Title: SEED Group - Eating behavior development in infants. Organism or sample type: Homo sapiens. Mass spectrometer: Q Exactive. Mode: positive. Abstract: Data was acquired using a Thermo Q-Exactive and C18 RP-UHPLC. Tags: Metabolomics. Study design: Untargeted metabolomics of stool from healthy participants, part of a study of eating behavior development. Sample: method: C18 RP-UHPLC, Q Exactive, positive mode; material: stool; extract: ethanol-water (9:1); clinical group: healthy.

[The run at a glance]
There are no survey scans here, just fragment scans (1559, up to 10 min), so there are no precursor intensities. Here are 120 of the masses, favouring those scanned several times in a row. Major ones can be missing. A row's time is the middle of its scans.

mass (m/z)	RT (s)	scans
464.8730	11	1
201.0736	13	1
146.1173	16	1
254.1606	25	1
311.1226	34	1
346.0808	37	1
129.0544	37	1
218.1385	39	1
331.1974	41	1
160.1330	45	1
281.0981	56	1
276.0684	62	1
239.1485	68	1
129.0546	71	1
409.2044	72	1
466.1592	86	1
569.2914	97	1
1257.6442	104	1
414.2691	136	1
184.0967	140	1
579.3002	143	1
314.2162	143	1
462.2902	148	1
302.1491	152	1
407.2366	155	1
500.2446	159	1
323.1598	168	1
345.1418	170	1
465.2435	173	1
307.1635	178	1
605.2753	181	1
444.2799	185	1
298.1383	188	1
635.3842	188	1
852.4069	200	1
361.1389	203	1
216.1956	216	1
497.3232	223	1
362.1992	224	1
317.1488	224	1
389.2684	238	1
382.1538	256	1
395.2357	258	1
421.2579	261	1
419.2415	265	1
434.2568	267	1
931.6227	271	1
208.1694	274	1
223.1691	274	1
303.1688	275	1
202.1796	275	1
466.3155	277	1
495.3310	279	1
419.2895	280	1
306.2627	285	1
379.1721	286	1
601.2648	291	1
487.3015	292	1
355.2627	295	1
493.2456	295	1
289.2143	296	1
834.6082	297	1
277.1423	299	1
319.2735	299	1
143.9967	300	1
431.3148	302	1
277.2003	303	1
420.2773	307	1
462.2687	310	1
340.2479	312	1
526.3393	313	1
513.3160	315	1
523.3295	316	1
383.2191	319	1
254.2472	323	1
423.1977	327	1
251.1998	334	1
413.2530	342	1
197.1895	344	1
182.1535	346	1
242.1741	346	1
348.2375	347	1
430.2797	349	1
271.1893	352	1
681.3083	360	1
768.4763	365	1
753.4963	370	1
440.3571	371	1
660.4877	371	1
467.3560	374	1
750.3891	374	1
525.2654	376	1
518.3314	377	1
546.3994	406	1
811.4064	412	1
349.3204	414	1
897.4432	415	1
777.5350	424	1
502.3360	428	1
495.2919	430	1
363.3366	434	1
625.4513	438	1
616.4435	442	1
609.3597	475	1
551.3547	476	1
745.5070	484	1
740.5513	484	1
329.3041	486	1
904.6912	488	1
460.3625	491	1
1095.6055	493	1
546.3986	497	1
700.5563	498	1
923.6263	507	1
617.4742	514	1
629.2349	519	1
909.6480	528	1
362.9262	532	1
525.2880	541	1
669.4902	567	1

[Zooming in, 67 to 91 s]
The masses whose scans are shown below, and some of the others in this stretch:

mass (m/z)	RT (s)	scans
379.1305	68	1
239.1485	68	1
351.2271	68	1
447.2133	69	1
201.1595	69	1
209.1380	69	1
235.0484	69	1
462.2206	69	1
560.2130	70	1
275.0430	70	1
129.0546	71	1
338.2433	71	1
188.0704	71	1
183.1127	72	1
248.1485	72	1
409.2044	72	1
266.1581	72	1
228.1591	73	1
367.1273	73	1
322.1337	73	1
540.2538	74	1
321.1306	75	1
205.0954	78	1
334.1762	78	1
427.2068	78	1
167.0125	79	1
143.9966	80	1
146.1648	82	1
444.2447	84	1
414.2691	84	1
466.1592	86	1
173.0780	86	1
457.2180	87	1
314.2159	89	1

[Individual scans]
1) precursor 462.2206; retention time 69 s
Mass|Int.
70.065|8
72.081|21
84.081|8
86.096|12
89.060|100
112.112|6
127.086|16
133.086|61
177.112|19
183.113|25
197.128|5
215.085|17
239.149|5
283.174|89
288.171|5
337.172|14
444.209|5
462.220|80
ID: Low-mass fragments fit 112.112 C7H14N+, 89.060 C4H9O2+, 86.096 C5H12N+, 84.081 C5H10N+, 72.081 C4H10N+, 70.065 C4H8N+. Often a marker: 89.060 (polyethylene glycol unit); isomers are possible. No confident formula. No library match.

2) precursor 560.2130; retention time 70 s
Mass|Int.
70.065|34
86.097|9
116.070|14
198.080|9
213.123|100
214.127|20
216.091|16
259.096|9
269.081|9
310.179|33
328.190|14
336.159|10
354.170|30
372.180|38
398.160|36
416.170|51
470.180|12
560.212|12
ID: Precursor loses C6H10O5 to 398.160. Low-mass fragments fit 116.070 C5H10NO2+, 86.097 C5H12N+, 70.065 C4H8N+. Often a marker: 70.065 (proline immonium); isomers are possible. No confident formula. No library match.

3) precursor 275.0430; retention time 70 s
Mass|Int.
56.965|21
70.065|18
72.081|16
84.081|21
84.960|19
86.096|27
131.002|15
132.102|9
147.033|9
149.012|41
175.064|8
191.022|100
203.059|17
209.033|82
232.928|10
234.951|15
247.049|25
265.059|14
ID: Reads as metal adduct ion. Estimated probability 0.63.

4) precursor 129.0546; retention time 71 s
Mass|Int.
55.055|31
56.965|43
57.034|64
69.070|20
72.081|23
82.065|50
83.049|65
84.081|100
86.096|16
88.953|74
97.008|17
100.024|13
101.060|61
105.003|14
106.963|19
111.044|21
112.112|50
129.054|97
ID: Precursor loses H2O to 111.044, CO to 101.060, CH2O2 to 83.049, C2H2O3 to 55.055. Low-mass fragments fit 111.044 C6H7O2+, 101.060 C5H9O2+, 83.049 C5H7O+, 69.070 C5H9+, 57.034 C3H5O+, 55.055 C4H7+. No confident formula. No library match.

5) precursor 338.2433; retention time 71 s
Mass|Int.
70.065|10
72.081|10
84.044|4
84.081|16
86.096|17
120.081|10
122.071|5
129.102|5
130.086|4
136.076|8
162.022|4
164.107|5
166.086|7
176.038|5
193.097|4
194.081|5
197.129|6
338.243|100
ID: Tentative formulas, best first: C18H32N3O3+, score 0.69. If right, neutral C18H31N3O3, [M+H]+. Under C18H32N3O3+: fragments: 197.129 C10H17N2O2+, 194.081 C10H12NO3+, 193.097 C10H13N2O2+, 166.086 C9H12NO2+, 164.107 C10H14NO+, 136.076 C8H10NO+, 130.086 C6H12NO2+, 129.102 C6H13N2O+, 122.071 C6H8N3+, 120.081 C8H10N+, 86.096 C5H12N+, 84.081 C5H10N+, 84.044 C4H6NO+, 72.081 C4H10N+, 70.065 C4H8N+. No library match.

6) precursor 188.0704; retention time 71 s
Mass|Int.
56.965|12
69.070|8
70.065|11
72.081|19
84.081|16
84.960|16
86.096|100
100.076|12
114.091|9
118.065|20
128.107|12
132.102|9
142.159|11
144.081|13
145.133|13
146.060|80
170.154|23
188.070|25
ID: Ion formula probably C11H10NO2+.

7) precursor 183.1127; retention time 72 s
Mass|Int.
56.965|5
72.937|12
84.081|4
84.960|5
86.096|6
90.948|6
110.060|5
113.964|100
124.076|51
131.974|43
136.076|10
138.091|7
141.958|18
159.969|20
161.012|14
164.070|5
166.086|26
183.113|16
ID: The ion is C9H15N2O2+. This ion alone may not settle the call. Some main peaks are unassigned, so the spectrum may be mixed.

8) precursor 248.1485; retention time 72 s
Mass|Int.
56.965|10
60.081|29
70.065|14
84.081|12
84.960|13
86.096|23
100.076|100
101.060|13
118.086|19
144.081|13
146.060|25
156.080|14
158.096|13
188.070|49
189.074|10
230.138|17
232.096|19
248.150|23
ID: Ion formula probably C11H22NO5+. Estimated probability 0.73.
Assigned peaks: m/z 60.081 C3H10N+; m/z 70.065 C4H8N+; m/z 84.081 C5H10N+; m/z 86.096 C5H12N+; m/z 100.076 C5H10NO+; m/z 101.060 C5H9O2+; m/z 118.086 C5H12NO2+; m/z 144.081 C10H10N+; m/z 146.060 C9H8NO+; m/z 158.096 C11H12N+; m/z 230.138 C11H20NO4+; m/z 248.150 C11H22NO5+ (precursor)

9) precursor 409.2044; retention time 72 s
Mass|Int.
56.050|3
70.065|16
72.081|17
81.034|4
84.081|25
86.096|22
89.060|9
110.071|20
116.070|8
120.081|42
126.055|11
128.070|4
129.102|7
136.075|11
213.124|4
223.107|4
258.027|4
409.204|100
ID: Ion formula probably C17H30N4NaO6+. Possibly formed in the source. Estimated probability 0.68.
Assigned peaks: m/z 56.050 C3H6N+; m/z 70.065 C4H8N+; m/z 72.081 C4H10N+; m/z 81.034 C5H5O+; m/z 84.081 C5H10N+; m/z 86.096 C5H12N+; m/z 89.060 C4H9O2+; m/z 110.071 C5H8N3+; m/z 116.070 C5H10NO2+; m/z 120.081 C8H10N+; m/z 126.055 C6H8NO2+; m/z 128.070 C6H10NO2+; m/z 129.102 C6H13N2O+; m/z 136.075 C8H10NO+; m/z 223.107 C11H15N2O3+; m/z 409.204 C17H30N4NaO6+ (precursor)

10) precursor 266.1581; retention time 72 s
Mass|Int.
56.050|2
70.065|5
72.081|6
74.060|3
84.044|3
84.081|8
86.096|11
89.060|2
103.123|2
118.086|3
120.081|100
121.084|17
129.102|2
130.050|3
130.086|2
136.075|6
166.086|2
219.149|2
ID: Tentatively Valylphenylalanine, CC(C)C(N)C(=O)NC(Cc1ccccc1)C(=O)O or a related isomer (C14H20N2O3, [M+H]+). The selected precursor is its M+1 isotope peak. Estimated probability 0.52.

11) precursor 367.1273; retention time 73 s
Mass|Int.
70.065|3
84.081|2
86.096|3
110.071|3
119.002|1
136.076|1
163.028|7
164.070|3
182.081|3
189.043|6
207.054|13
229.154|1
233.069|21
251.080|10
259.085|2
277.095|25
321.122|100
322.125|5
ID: Precursor loses CH2O2 to 321.122. Tentative formulas, best first: C12H23N4O7S+, score 0.45. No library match.

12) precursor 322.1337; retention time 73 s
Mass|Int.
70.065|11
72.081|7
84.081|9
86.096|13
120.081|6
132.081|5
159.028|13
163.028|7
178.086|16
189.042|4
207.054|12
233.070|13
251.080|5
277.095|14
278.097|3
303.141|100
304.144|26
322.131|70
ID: Low-mass fragments fit 120.081 C8H10N+, 86.096 C5H12N+, 84.081 C5H10N+, 72.081 C4H10N+, 70.065 C4H8N+. No confident formula. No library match.

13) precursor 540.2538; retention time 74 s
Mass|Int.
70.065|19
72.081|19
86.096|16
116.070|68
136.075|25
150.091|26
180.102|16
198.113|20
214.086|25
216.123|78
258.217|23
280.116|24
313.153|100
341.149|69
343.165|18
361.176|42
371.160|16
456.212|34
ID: C25H38N3O10+; most likely C25H37N3O10 as [M+H]+. No structure assigned. Estimated probability 0.90.
Assigned peaks: m/z 70.065 C4H8N+; m/z 72.081 C4H10N+; m/z 86.096 C5H12N+; m/z 116.070 C5H10NO2+; m/z 136.075 C8H10NO+; m/z 150.091 C9H12NO+; m/z 180.102 C10H14NO2+; m/z 198.113 C10H16NO3+; m/z 214.086 C13H12NO2+; m/z 216.123 C10H18NO4+; m/z 258.217 C13H28N3O2+; m/z 280.116 C14H18NO5+; m/z 313.153 C18H21N2O3+; m/z 343.165 C19H23N2O4+; m/z 361.176 C19H25N2O5+; m/z 456.212 C24H30N3O6+
Candidates for C25H37N3O10 [M+H]+, with the chance of each: CC(C)C(NCC(=O)C(O)C(O)C(O)CO)C(=O)NC(Cc1ccc(O)cc1)C(=O)N1CCCC1C(=O)O (in silico) 0.11; CC(C)C(NC(=O)C(Cc1ccc(O)cc1)NCC(=O)C(O)C(O)C(O)CO)C(=O)N1CCCC1C(=O)O (in silico) 0.06; not listed 0.83

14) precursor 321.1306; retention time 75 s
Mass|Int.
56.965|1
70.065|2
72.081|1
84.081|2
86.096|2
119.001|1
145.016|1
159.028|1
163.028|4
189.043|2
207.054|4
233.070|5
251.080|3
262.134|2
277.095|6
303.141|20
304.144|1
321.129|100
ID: Low-mass fragments fit 86.096 C5H12N+, 84.081 C5H10N+, 70.065 C4H8N+. No confident formula. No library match.

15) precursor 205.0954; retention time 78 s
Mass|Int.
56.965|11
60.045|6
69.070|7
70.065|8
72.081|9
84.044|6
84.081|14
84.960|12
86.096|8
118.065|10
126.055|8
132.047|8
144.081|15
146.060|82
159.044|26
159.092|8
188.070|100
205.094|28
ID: The ion is C11H13N2O2+. This scan alone may not settle the call. Estimated probability 0.97.
Assigned peaks: m/z 60.045 C2H6NO+; m/z 69.070 C5H9+; m/z 70.065 C4H8N+; m/z 84.044 C4H6NO+; m/z 84.081 C5H10N+; m/z 118.065 C8H8N+; m/z 126.055 C6H8NO2+; m/z 144.081 C10H10N+; m/z 146.060 C9H8NO+; m/z 159.044 C10H7O2+; m/z 159.092 C10H11N2+; m/z 188.070 C11H10NO2+

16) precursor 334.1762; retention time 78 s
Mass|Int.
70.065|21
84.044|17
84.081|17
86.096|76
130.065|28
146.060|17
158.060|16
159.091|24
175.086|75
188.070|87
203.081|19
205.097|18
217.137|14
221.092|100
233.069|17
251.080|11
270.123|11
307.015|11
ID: C17H24N3O4+; most likely C17H23N3O4 as [M+H]+. No structure assigned. Estimated probability 0.87.
Assigned peaks: m/z 70.065 C4H8N+; m/z 84.044 C4H6NO+; m/z 84.081 C5H10N+; m/z 86.096 C5H12N+; m/z 130.065 C9H8N+; m/z 146.060 C9H8NO+; m/z 158.060 C10H8NO+; m/z 159.091 C10H11N2+; m/z 175.086 C10H11N2O+; m/z 188.070 C11H10NO2+; m/z 203.081 C11H11N2O2+; m/z 205.097 C11H13N2O2+; m/z 221.092 C11H13N2O3+; m/z 233.069 C12H11NO4+•; m/z 270.123 C15H16N3O2+
Candidates for C17H23N3O4 [M+H]+, with the chance of each: CCC(C)C(N)C(=O)NC(Cc1c[nH]c2ccc(O)cc12)C(=O)O (in silico) 0.10; CC(C)CC(N)C(=O)NC(Cc1c[nH]c2ccc(O)cc12)C(=O)O (in silico) 0.05; NCCCCCC(=O)NC(Cc1c[nH]c2ccc(O)cc12)C(=O)O 0.05; not listed 0.80

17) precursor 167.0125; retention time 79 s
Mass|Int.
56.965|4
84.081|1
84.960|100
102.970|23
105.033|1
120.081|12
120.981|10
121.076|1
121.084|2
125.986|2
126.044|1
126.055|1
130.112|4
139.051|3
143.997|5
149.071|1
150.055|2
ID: Likely calcium adduct ion: CaC5H7N2O2+. Estimated probability 0.86.

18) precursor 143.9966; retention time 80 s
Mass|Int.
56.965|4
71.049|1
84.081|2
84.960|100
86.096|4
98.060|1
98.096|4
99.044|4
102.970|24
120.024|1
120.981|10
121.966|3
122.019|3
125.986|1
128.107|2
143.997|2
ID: Reads as inorganic or metal-containing ion. Estimated probability 0.80.

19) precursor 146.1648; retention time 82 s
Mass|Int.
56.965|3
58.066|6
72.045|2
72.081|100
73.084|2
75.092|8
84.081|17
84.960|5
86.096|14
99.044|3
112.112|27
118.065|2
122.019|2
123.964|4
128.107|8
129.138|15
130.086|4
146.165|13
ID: [M+H]+ of C7H19N3, probably spermidine, NCCCCNCCCN. Estimated probability 0.80.
Assigned peaks: m/z 58.066 C3H8N+; m/z 72.081 C4H10N+; m/z 75.092 C3H11N2+; m/z 86.096 C5H12N+; m/z 129.138 C7H17N2+; m/z 146.165 C7H20N3+ (precursor)
Candidates for C7H19N3 [M+H]+, with the chance of each: spermidine, NCCCCNCCCN 0.80; not listed 0.20

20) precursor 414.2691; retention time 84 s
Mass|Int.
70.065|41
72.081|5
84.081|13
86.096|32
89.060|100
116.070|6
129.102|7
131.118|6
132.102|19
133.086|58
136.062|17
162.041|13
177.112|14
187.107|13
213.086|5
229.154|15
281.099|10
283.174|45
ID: Low-mass fragments fit 129.102 C6H13N2O+, 116.070 C5H10NO2+, 89.060 C4H9O2+, 86.096 C5H12N+, 84.081 C5H10N+, 70.065 C4H8N+. Often a marker: 89.060 (polyethylene glycol unit), 86.096 (leucine or isoleucine immonium), 70.065 (proline immonium); isomers are possible. Tentative formulas, best first: C18H40NO9+, score 0.31. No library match.

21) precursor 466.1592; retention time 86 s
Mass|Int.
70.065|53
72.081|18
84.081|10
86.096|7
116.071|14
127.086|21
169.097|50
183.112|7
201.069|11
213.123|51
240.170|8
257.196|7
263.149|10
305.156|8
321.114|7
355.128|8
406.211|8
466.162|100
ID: Low-mass fragments fit 169.097 C8H13N2O2+, 116.071 C5H10NO2+, 86.096 C5H12N+, 84.081 C5H10N+, 72.081 C4H10N+, 70.065 C4H8N+. Often a marker: 84.081 (lysine or pipecolate immonium), 70.065 (proline immonium); isomers are possible. Tentative formulas, best first: C21H25FN3O8+, score 0.14. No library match.

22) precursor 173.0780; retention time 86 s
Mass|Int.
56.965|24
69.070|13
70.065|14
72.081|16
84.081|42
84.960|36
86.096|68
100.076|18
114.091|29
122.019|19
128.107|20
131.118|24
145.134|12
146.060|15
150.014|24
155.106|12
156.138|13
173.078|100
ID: Low-mass fragments fit 100.076 C5H10NO+, 70.065 C4H8N+. Often a marker: 70.065 (proline immonium); isomers are possible. No confident formula. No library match.

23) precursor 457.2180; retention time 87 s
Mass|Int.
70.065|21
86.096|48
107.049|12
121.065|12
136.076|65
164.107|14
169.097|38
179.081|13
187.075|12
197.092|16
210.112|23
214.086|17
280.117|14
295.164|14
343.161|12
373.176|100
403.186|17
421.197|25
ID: C21H33N2O9+; most likely C21H32N2O9 as [M+H]+. No structure assigned. Estimated probability 0.89. Class: Carboxylic acids and derivatives.
Assigned peaks: m/z 70.065 C4H8N+; m/z 86.096 C5H12N+; m/z 107.049 C7H7O+; m/z 121.065 C8H9O+; m/z 136.076 C8H10NO+; m/z 164.107 C10H14NO+; m/z 169.097 C8H13N2O2+; m/z 179.081 C9H11N2O2+; m/z 187.075 C12H11O2+; m/z 197.092 C9H13N2O3+; m/z 210.112 C11H16NO3+; m/z 214.086 C13H12NO2+; m/z 280.117 C14H18NO5+; m/z 295.164 C15H23N2O4+; m/z 343.161 C16H25NO7+•; m/z 373.176 C20H25N2O5+; m/z 403.186 C21H27N2O6+; m/z 421.197 C21H29N2O7+

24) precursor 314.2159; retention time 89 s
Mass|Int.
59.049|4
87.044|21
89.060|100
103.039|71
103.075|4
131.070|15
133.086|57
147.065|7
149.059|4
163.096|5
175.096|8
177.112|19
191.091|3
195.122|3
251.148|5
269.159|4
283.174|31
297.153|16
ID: Ion formula probably C13H32NO7+. Estimated probability 0.59.
Assigned peaks: m/z 87.044 C4H7O2+; m/z 89.060 C4H9O2+; m/z 103.039 C4H7O3+; m/z 103.075 C5H11O2+; m/z 131.070 C6H11O3+; m/z 147.065 C6H11O4+; m/z 149.059 C9H9O2+; m/z 163.096 C7H15O4+; m/z 251.148 C11H23O6+; m/z 283.174 C12H27O7+

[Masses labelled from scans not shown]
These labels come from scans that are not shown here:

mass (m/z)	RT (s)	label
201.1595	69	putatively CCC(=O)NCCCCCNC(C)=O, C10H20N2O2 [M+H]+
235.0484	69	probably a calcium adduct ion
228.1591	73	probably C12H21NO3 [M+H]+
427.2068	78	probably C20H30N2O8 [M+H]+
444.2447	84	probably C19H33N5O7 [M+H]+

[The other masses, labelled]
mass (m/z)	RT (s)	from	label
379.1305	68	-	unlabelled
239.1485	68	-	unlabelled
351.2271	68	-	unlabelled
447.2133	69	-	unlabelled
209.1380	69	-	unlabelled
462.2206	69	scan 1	unlabelled
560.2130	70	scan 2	unlabelled
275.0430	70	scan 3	probably a metal adduct ion
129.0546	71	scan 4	unlabelled
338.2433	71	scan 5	unlabelled
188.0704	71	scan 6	tentatively C11H10NO2+
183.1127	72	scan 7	probably C9H15N2O2+ (the spectrum may be mixed)
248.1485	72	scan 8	tentatively C11H22NO5+
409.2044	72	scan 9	tentatively C17H30N4NaO6+
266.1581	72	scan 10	perhaps an isotope peak of C14H21N2O3+
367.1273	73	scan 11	unlabelled
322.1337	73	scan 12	unlabelled
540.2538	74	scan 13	probably C25H37N3O10 [M+H]+
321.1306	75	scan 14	unlabelled
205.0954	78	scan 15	probably C11H13N2O2+
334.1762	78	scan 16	probably C17H23N3O4 [M+H]+
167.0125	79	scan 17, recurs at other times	probably a calcium adduct ion (perhaps background, or a peak's tail)
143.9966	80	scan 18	probably an inorganic or metal-containing ion
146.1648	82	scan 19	likely spermidine, C7H19N3 [M+H]+
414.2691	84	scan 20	unlabelled
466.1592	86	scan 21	unlabelled
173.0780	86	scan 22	unlabelled
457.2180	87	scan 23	probably C21H32N2O9 [M+H]+
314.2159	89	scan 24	tentatively C13H32NO7+